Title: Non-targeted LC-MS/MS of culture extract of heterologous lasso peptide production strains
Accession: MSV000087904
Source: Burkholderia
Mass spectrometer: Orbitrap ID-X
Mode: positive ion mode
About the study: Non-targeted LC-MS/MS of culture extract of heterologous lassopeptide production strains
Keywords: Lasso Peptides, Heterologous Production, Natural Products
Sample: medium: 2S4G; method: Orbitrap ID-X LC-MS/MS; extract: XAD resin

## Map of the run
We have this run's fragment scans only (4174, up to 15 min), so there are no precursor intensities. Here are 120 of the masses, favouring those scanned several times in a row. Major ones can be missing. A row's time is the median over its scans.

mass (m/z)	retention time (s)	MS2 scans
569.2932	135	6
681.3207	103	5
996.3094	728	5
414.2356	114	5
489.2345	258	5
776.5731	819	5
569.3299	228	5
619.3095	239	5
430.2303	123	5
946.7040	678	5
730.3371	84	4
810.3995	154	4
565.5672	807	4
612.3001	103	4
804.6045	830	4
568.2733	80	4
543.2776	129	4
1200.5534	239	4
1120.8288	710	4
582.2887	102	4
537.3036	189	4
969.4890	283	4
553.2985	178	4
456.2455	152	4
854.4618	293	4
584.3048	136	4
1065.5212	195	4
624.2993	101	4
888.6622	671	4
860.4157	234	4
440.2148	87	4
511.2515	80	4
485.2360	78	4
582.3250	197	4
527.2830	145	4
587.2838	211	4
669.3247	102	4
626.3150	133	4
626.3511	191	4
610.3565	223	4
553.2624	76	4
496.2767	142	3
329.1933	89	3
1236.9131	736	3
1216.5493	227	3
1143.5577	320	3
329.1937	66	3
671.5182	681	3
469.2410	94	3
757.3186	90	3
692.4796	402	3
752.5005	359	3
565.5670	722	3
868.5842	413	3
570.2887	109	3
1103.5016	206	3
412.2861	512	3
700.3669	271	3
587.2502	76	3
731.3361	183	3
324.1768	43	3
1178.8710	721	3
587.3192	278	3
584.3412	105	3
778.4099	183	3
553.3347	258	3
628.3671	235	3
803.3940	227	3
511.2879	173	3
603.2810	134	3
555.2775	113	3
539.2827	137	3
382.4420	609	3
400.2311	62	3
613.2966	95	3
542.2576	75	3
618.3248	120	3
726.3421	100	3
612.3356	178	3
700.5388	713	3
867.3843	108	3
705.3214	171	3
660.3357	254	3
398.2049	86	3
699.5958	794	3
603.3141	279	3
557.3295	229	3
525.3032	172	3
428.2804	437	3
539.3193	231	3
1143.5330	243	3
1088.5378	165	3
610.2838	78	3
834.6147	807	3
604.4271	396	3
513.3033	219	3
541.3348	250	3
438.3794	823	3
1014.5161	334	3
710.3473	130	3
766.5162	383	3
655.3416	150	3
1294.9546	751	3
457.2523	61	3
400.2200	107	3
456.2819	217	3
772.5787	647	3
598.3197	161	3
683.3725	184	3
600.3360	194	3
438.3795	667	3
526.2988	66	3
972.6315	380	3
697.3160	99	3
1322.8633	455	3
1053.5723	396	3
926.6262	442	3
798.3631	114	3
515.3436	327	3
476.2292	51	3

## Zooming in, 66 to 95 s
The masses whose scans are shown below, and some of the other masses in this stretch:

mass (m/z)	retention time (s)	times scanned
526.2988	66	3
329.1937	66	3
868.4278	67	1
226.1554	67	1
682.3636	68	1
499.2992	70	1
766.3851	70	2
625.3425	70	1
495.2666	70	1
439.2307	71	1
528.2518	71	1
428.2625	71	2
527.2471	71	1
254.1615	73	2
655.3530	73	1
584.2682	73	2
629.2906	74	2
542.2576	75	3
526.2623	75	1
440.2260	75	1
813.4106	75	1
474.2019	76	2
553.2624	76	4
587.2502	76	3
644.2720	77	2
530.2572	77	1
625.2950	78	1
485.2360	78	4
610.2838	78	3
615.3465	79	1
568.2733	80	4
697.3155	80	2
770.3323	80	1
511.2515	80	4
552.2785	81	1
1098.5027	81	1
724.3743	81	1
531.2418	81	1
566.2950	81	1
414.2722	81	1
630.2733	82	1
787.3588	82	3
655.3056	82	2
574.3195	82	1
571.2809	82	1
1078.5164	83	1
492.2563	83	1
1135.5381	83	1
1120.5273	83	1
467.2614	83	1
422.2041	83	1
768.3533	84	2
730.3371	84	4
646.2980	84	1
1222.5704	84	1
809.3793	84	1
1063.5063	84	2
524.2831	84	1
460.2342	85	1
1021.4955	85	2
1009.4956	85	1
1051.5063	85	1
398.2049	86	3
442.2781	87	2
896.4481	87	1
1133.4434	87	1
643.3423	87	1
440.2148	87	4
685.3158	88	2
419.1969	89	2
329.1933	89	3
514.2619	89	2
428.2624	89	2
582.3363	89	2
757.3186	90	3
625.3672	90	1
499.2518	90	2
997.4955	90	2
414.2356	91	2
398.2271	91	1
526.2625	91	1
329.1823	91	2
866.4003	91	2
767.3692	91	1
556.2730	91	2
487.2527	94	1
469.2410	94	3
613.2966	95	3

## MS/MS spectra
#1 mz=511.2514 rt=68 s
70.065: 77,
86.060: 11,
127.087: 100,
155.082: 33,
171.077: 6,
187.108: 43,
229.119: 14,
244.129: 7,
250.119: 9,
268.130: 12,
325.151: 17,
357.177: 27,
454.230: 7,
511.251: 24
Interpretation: Tentatively CC(NC(=O)C1CCCN1C(=O)CNC(=O)C1CC(O)CN1C(=O)C1CCCN1C(=O)CN)C(=O)O or a related isomer (C22H34N6O8, [M+H]+). Estimated probability 0.65. Likely class: Polypeptides.
Peaks:
- 70.065: C4H8N+
- 86.060: C4H8NO+
- 171.077: C7H11N2O3+
- 187.108: C8H15N2O3+
- 229.119: C10H17N2O4+
- 244.129: C10H18N3O4+
- 250.119: C12H16N3O3+
- 268.130: C12H18N3O4+
- 325.151: C14H21N4O5+
- 357.177: C15H25N4O6+
- 454.230: C20H32N5O7+
- 511.251: precursor

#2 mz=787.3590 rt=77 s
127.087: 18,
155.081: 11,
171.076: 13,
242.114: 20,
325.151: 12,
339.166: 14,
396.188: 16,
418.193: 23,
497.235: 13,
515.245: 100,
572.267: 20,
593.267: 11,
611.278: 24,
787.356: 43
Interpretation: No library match. No confident formula. By mass alone: 171.076 C7H11N2O3+.

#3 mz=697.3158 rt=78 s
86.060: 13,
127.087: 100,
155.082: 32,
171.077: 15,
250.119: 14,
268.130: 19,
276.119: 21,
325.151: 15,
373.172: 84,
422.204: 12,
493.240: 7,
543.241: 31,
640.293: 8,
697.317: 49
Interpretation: Tentative composition C29H45N8O12+. A better scan would help confirm this. Estimated probability 0.75.
Peaks:
- 86.060: C4H8NO+
- 171.077: C7H11N2O3+
- 250.119: C12H16N3O3+
- 543.241: C22H35N6O10+
- 640.293: C27H42N7O11+
- 697.317: precursor

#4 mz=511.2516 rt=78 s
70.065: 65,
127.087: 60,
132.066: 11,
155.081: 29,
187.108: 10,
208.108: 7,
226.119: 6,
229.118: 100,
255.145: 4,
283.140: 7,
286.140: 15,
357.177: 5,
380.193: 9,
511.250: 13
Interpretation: C22H35N6O8+; most likely C22H34N6O8 as [M+H]+. No structure assigned. Estimated probability 0.98. Likely class: Polypeptides.
Ranked candidates for C22H34N6O8 [M+H]+:
- 11% CC(NC(=O)C1CCCN1C(=O)CN)C(=O)NCC(=O)N1CCCC1C(=O)N1CC(O)CC1C(=O)O (in silico)
- 89% none of these
Peaks:
- 70.065: C4H8N+
- 132.066: C5H10NO3+
- 187.108: C8H15N2O3+
- 208.108: C10H14N3O2+
- 226.119: C10H16N3O3+
- 229.118: C10H17N2O4+
- 283.140: C12H19N4O4+
- 286.140: C12H20N3O5+
- 357.177: C15H25N4O6+
- 380.193: C17H26N5O5+
- 511.250: precursor

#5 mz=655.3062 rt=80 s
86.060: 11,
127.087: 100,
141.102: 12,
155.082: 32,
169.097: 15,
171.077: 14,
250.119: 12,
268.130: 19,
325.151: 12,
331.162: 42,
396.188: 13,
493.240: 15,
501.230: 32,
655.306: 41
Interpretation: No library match. Candidate ion formulas, none certain: C31H47N2O13+ 0.09. By mass alone: 171.077 C7H11N2O3+, 169.097 C8H13N2O2+, 141.102 C7H13N2O+, 86.060 C4H8NO+.

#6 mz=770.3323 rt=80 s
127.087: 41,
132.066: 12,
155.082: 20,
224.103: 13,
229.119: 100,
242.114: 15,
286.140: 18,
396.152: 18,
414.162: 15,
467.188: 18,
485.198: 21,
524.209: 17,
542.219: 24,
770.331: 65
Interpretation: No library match. No confident formula. By mass alone: 132.066 C5H10NO3+.

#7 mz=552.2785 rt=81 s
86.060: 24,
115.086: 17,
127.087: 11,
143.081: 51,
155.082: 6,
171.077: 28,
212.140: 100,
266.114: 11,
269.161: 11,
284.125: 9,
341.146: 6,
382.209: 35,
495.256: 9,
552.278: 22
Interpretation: C24H38N7O8+; most likely C24H37N7O8 as [M+H]+. No structure assigned. Estimated probability 1.00.
Ranked candidates for C24H37N7O8 [M+H]+:
- 12% NCC(=O)N1CC(O)CC1C(=O)N1CC(O)CC1C(=O)NCC(=O)N1CCCC1C(=O)N1CCCC1C(N)=O (in silico)
- 88% none of these
Peaks:
- 86.060: C4H8NO+
- 115.086: C5H11N2O+
- 143.081: C6H11N2O2+
- 171.077: C7H11N2O3+
- 212.140: C10H18N3O2+
- 266.114: C12H16N3O4+
- 269.161: C12H21N4O3+
- 341.146: C14H21N4O6+
- 382.209: C17H28N5O5+
- 495.256: C22H35N6O7+
- 552.278: precursor

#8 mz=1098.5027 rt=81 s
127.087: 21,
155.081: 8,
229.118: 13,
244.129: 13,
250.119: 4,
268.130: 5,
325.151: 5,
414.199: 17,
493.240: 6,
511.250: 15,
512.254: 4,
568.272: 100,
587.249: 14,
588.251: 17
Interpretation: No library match. No confident formula.

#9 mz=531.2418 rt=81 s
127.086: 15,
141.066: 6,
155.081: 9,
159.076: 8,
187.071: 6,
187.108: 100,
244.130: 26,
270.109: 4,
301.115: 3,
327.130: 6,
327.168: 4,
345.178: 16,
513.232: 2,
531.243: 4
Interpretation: C21H35N6O10+; most likely C21H34N6O10 as [M+H]+. No structure assigned. Estimated probability 0.98.
Peaks:
- 141.066: C6H9N2O2+
- 159.076: C6H11N2O3+
- 187.071: C7H11N2O4+
- 187.108: C8H15N2O3+
- 244.130: C10H18N3O4+
- 345.178: C14H25N4O6+
- 531.243: precursor

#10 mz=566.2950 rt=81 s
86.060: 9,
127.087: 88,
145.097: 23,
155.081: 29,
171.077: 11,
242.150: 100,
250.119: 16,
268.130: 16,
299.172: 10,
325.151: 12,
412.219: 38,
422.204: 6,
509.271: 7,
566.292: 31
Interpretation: Tentative composition C25H40N7O8+. Estimated probability 0.57.
Peaks:
- 86.060: C4H8NO+
- 145.097: C6H13N2O2+
- 171.077: C7H11N2O3+
- 242.150: C11H20N3O3+
- 250.119: C12H16N3O3+
- 299.172: C13H23N4O4+
- 325.151: C14H21N4O5+
- 412.219: C18H30N5O6+
- 422.204: C19H28N5O6+
- 509.271: C23H37N6O7+
- 566.292: precursor

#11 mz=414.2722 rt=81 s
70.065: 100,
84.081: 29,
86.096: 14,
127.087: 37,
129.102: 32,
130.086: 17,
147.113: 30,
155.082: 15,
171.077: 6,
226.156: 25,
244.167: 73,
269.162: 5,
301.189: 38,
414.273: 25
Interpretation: C19H36N5O5+; most likely C19H35N5O5 as [M+H]+. No structure assigned. Estimated probability 1.00. Likely class: Polypeptides.
Peaks:
- 70.065: C4H8N+
- 84.081: C5H10N+
- 86.096: C5H12N+
- 129.102: C6H13N2O+
- 130.086: C6H12NO2+
- 147.113: C6H15N2O2+
- 171.077: C7H11N2O3+
- 244.167: C11H22N3O3+
- 414.273: precursor

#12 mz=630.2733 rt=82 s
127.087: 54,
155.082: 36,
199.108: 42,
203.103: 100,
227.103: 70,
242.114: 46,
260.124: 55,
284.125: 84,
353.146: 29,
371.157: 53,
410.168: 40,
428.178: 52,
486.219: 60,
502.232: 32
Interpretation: C25H40N7O12+; most likely C25H39N7O12 as [M+H]+. No structure assigned. A better scan would help confirm this. Estimated probability 0.74.
Ranked candidates for C25H39N7O12 [M+H]+:
- 11% CC(O)C(NC(=O)C1CCCN1C(=O)CNC(=O)C1CC(O)CN1C(=O)C(CCC(=O)O)NC(=O)CN)C(=O)NCC(=O)O (in silico)
- 89% none of these
Peaks:
- 199.108: C9H15N2O3+
- 203.103: C8H15N2O4+
- 227.103: C10H15N2O4+
- 260.124: C10H18N3O5+
- 486.219: C20H32N5O9+

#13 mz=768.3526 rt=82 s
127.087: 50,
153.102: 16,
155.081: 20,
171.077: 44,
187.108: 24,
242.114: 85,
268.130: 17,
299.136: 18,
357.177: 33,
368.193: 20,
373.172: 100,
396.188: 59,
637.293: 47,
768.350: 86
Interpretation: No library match. No confident formula. By mass alone: 171.077 C7H11N2O3+, 153.102 C8H13N2O+.

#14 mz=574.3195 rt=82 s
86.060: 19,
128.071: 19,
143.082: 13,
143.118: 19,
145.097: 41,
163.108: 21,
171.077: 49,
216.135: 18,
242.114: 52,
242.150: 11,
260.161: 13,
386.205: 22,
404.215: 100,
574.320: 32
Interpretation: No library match. No confident formula. By mass alone: 171.077 C7H11N2O3+, 163.108 C6H15N2O3+, 145.097 C6H13N2O2+, 143.118 C7H15N2O+, 143.082 C6H11N2O2+, 128.071 C6H10NO2+, 86.060 C4H8NO+.

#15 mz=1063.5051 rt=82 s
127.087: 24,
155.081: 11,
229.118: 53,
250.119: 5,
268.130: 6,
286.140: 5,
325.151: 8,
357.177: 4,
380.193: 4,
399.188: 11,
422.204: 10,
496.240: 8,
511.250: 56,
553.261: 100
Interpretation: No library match. No confident formula.

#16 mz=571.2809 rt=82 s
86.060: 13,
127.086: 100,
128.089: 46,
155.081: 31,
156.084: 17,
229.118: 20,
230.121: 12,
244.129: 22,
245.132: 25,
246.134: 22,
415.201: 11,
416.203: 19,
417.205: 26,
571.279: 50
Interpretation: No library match. No confident formula. By mass alone: 86.060 C4H8NO+.

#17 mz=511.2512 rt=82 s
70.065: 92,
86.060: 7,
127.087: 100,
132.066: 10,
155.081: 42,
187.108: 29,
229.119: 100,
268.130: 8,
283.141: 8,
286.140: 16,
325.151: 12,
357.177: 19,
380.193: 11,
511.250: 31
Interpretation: C22H35N6O8+; most likely C22H34N6O8 as [M+H]+. No structure assigned. Estimated probability 0.98. Likely class: Polypeptides.
Ranked candidates for C22H34N6O8 [M+H]+:
- 11% CC(NC(=O)C1CCCN1C(=O)CN)C(=O)NCC(=O)N1CCCC1C(=O)N1CC(O)CC1C(=O)O (in silico)
- 89% none of these
Peaks:
- 70.065: C4H8N+
- 86.060: C4H8NO+
- 132.066: C5H10NO3+
- 187.108: C8H15N2O3+
- 229.119: C10H17N2O4+
- 268.130: C12H18N3O4+
- 283.141: C12H19N4O4+
- 286.140: C12H20N3O5+
- 325.151: C14H21N4O5+
- 357.177: C15H25N4O6+
- 380.193: C17H26N5O5+
- 511.250: precursor

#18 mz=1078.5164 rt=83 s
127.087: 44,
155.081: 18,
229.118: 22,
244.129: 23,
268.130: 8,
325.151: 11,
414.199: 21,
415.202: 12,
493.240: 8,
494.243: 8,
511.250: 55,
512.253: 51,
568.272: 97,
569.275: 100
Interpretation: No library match. No confident formula.

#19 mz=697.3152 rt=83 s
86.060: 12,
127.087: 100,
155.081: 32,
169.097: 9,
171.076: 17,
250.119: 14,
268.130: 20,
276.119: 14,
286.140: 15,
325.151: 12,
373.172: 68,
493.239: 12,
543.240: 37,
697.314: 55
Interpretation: Tentative composition C29H45N8O12+. Estimated probability 0.77.
Peaks:
- 86.060: C4H8NO+
- 169.097: C8H13N2O2+
- 171.076: C7H11N2O3+
- 250.119: C12H16N3O3+
- 543.240: C22H35N6O10+
- 697.314: precursor

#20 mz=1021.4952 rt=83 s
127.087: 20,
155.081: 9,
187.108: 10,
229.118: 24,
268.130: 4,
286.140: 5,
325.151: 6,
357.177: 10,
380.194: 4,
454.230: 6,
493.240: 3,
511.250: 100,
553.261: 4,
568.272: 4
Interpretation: This mass peaks at the same time as that of scan 1, and the two masses fit one molecule, C22H34N6O8, as [M+H]+ there and [2M+H]+ here. That would make the ion C44H69N12O16+.
Peaks:
- 187.108: C8H15N2O3+
- 229.118: C10H17N2O4+

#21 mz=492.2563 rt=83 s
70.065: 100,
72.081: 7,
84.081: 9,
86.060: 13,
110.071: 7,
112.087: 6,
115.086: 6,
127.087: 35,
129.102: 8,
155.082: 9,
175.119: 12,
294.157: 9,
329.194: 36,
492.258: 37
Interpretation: C22H34N7O6+; most likely C22H33N7O6 as [M+H]+. No structure assigned. Estimated probability 0.98.
Ranked candidates for C22H33N7O6 [M+H]+:
- 12% N=C(N)NCCCC(NC(=O)C1CCCN1C(=O)CN)C(=O)NC(Cc1ccc(O)cc1)C(=O)O (in silico)
- 88% none of these
Peaks:
- 70.065: C4H8N+
- 72.081: C4H10N+
- 84.081: C5H10N+
- 86.060: C4H8NO+
- 110.071: C5H8N3+
- 112.087: C5H10N3+
- 115.086: C5H11N2O+
- 129.102: C6H13N2O+
- 175.119: C6H15N4O2+
- 492.258: precursor

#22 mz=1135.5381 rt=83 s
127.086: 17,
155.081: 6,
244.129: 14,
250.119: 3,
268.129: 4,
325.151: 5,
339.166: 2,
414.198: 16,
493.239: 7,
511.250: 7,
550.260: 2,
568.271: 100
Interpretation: Composition C48H75N14O18+; not identified further. Another ion of the same compound would help confirm this. Much of the strong signal is not assigned to this ion.

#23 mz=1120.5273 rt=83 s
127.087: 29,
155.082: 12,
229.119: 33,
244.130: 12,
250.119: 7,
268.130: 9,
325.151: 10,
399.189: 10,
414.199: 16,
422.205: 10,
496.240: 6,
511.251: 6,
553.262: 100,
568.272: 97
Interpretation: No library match. No confident formula.

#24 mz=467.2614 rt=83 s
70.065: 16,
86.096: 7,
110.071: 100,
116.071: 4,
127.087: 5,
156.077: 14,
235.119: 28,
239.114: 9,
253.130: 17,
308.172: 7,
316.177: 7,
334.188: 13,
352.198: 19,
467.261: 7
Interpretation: C21H35N6O6+; most likely C21H34N6O6 as [M+H]+. No structure assigned. Estimated probability 0.98. Likely class: Polypeptides.
Ranked candidates for C21H34N6O6 [M+H]+:
- 8% CC(C)CC(N)C(=O)NC(C(=O)NC(Cc1cnc[nH]1)C(=O)N1CCCC1C(=O)O)C(C)O (in silico)
- 4% CCC(C)C(N)C(=O)NC(C(=O)NC(Cc1cnc[nH]1)C(=O)N1CCCC1C(=O)O)C(C)O (in silico)
- 88% none of these
Peaks:
- 70.065: C4H8N+
- 86.096: C5H12N+
- 110.071: C5H8N3+
- 116.071: C5H10NO2+
- 156.077: C6H10N3O2+
- 235.119: C11H15N4O2+
- 239.114: C10H15N4O3+
- 253.130: C11H17N4O3+
- 308.172: C14H22N5O3+
- 316.177: C16H22N5O2+
- 334.188: C16H24N5O3+
- 352.198: C16H26N5O4+
- 467.261: precursor

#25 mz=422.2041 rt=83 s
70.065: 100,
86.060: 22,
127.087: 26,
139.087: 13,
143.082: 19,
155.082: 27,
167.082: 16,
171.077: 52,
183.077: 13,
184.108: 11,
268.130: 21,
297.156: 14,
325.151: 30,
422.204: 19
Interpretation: Tentative composition C19H28N5O6+. Estimated probability 0.83.
Peaks:
- 70.065: C4H8N+
- 86.060: C4H8NO+
- 139.087: C7H11N2O+
- 143.082: C6H11N2O2+
- 167.082: C8H11N2O2+
- 171.077: C7H11N2O3+
- 183.077: C8H11N2O3+
- 184.108: C8H14N3O2+
- 268.130: C12H18N3O4+
- 297.156: C13H21N4O4+
- 325.151: C14H21N4O5+
- 422.204: precursor

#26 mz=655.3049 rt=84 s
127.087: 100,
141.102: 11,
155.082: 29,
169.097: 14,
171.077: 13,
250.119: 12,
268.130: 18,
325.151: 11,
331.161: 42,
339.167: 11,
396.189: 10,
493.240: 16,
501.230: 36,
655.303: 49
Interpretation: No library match. Candidate ion formulas, none certain: C27H43N8O11+ 0.10. By mass alone: 171.077 C7H11N2O3+, 169.097 C8H13N2O2+, 141.102 C7H13N2O+.

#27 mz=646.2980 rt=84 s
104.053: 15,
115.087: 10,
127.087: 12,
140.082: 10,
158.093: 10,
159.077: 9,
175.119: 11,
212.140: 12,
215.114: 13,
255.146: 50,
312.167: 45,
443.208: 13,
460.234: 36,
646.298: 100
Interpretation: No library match. No confident formula. By mass alone: 159.077 C6H11N2O3+, 158.093 C6H12N3O2+, 140.082 C6H10N3O+, 115.087 C5H11N2O+.

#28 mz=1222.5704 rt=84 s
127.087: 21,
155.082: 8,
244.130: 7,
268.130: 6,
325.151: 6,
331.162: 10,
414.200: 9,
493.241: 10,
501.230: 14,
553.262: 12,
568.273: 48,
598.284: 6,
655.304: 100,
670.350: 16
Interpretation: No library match. No confident formula.

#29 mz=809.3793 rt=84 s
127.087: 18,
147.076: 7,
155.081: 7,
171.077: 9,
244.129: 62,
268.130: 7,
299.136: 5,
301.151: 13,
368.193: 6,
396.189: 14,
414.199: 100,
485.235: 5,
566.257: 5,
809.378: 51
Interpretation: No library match. No confident formula. By mass alone: 171.077 C7H11N2O3+, 147.076 C5H11N2O3+.

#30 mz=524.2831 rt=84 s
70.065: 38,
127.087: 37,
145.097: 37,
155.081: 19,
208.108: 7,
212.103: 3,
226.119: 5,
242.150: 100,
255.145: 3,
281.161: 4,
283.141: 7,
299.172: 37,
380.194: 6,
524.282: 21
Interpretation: C23H38N7O7+; most likely C23H37N7O7 as [M+H]+. No structure assigned. Estimated probability 0.74.
Peaks:
- 70.065: C4H8N+
- 145.097: C6H13N2O2+
- 208.108: C10H14N3O2+
- 226.119: C10H16N3O3+
- 242.150: C11H20N3O3+
- 281.161: C13H21N4O3+
- 283.141: C12H19N4O4+
- 299.172: C13H23N4O4+
- 380.194: C17H26N5O5+
- 524.282: precursor

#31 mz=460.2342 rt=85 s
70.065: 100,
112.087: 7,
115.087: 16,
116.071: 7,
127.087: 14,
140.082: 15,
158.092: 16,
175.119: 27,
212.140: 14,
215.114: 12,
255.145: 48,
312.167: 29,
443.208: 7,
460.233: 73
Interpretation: C18H34N7O5S+; most likely C18H33N7O5S as [M+H]+. No structure assigned. Estimated probability 0.86.
Ranked candidates for C18H33N7O5S [M+H]+:
- 14% CSCCC(N)C(=O)NCC(=O)N1CCCC1C(=O)NC(CCCNC(=N)N)C(=O)O (in silico)
- 3% CSCCC(NC(=O)CN)C(=O)N1CCCC1C(=O)NC(CCCN=C(N)N)C(=O)O
- 83% none of these
Peaks:
- 70.065: C4H8N+
- 112.087: C5H10N3+
- 115.087: C5H11N2O+
- 116.071: C5H10NO2+
- 140.082: C6H10N3O+
- 158.092: C6H12N3O2+
- 175.119: C6H15N4O2+
- 212.140: C10H18N3O2+
- 215.114: C8H15N4O3+
- 255.145: C11H19N4O3+
- 312.167: C13H22N5O4+
- 443.208: C18H31N6O5S+
- 460.233: precursor

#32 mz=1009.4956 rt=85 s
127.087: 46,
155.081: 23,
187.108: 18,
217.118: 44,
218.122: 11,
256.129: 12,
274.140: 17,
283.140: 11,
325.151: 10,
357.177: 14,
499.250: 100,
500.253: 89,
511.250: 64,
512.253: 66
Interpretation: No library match. No confident formula.

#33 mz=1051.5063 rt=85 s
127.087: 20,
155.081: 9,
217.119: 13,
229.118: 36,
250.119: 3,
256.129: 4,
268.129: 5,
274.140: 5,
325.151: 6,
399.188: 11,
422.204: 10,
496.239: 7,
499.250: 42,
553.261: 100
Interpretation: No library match. No confident formula.

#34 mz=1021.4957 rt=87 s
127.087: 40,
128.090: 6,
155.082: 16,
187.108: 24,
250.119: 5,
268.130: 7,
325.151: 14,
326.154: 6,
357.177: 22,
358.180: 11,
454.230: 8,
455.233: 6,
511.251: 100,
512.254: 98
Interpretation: This mass peaks at the same time as that of scan 1, and the two masses fit one molecule, C22H34N6O8, as [M+H]+ there and [2M+H]+ here. That would make the ion C44H69N12O16+.
Peaks:
- 187.108: C8H15N2O3+
- 250.119: C12H16N3O3+

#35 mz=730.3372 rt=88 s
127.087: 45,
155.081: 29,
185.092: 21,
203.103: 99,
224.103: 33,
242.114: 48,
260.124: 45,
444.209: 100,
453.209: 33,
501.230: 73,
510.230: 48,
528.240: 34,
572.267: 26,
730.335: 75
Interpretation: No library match. No confident formula.

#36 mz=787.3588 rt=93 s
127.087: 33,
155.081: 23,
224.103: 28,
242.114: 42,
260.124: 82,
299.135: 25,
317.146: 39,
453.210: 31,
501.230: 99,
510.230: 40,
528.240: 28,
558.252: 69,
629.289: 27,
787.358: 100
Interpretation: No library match. No confident formula.

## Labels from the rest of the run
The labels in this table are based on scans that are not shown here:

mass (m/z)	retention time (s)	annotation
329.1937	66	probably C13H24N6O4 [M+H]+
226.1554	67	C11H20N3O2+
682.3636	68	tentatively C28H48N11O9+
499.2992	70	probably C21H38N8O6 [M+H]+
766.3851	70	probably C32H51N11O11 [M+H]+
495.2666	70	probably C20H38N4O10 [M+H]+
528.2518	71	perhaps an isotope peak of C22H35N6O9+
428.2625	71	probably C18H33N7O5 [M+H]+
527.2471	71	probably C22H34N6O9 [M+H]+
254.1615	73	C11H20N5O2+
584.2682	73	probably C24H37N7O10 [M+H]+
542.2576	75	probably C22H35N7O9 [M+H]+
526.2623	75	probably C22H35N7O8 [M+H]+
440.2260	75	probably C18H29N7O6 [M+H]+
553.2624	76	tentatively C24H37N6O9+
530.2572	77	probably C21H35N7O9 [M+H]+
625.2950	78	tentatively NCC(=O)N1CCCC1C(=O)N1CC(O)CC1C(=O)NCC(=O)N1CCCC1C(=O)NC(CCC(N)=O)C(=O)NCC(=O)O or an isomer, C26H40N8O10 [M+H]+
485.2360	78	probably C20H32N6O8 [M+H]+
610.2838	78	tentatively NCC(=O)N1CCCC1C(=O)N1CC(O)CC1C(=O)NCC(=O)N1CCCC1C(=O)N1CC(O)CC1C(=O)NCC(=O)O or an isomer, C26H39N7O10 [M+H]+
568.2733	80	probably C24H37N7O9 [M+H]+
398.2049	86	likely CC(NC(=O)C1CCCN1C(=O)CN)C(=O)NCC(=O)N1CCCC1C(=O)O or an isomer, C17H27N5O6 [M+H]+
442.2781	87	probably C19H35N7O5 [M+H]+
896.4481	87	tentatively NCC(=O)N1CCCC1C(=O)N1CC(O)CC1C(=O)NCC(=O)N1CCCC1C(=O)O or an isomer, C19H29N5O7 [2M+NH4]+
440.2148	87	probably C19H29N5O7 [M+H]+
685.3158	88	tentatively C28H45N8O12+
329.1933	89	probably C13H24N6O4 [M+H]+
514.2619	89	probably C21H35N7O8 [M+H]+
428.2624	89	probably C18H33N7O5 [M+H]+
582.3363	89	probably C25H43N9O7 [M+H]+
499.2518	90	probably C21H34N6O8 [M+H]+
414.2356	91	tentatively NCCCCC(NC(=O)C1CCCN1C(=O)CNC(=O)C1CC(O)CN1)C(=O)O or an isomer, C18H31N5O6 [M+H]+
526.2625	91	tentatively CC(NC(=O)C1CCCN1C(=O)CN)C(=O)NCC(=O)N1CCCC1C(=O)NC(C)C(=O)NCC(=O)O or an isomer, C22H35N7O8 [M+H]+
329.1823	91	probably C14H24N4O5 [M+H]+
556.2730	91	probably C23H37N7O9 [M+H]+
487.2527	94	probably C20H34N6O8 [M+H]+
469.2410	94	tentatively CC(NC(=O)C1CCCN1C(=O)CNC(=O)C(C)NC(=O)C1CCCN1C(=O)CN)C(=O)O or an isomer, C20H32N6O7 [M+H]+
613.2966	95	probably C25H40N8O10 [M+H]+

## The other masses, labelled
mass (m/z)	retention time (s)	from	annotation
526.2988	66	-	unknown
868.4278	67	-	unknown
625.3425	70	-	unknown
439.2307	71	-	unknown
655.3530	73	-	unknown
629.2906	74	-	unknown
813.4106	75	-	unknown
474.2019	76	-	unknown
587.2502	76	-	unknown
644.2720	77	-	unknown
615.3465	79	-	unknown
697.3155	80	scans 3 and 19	tentatively C29H45N8O12+
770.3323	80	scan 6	unknown
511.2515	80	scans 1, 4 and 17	tentatively CC(NC(=O)C1CCCN1C(=O)CNC(=O)C1CC(O)CN1C(=O)C1CCCN1C(=O)CN)C(=O)O or an isomer, C22H34N6O8 [M+H]+
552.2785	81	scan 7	probably C24H37N7O8 [M+H]+
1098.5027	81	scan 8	unknown
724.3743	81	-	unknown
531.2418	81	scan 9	probably C21H34N6O10 [M+H]+
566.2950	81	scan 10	tentatively C25H40N7O8+
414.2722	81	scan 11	probably C19H35N5O5 [M+H]+
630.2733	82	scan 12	probably C25H39N7O12 [M+H]+
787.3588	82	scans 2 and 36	unknown
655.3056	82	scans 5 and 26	unknown
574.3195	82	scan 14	unknown
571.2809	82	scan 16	unknown
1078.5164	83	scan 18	unknown
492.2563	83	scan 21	probably C22H33N7O6 [M+H]+
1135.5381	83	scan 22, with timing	probably [2M+H]+ of the molecule that gives 568.2733 (C24H37N7O9)
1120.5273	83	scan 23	unknown
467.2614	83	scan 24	probably C21H34N6O6 [M+H]+
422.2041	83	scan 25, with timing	probably [M+H-H2O]+ of the molecule that gives 440.2148 (C19H29N5O7)
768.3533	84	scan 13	unknown
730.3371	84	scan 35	unknown
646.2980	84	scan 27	unknown
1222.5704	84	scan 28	unknown
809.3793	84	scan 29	unknown
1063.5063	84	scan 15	unknown
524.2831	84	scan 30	probably C23H37N7O7 [M+H]+
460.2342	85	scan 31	probably C18H33N7O5S [M+H]+
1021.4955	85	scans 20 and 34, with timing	probably [2M+H]+ of the molecule that gives 511.2515 (C22H34N6O8)
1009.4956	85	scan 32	unknown
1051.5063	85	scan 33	unknown
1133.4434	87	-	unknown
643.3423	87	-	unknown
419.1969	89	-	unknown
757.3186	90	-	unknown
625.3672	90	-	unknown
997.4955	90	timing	probably [2M+H]+ of the molecule that gives 499.2518 (C21H34N6O8)
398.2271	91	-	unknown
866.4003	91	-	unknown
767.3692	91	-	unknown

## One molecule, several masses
- At 80 s, 2 masses probably come from one molecule, C24H37N7O9: 568.2733 [M+H]+ and 1135.5381 [2M+H]+.
- At 80 s, 2 masses probably come from one molecule, tentatively CC(NC(=O)C1CCCN1C(=O)CNC(=O)C1CC(O)CN1C(=O)C1CCCN1C(=O)CN)C(=O)O or an isomer (C22H34N6O8): 511.2515 [M+H]+ and 1021.4955 [2M+H]+.
- At 87 s, 2 masses probably come from one molecule, C19H29N5O7: 440.2148 [M+H]+ and 422.2041 [M+H-H2O]+.
- At 90 s, 2 masses probably come from one molecule, C21H34N6O8: 499.2518 [M+H]+ and 997.4955 [2M+H]+.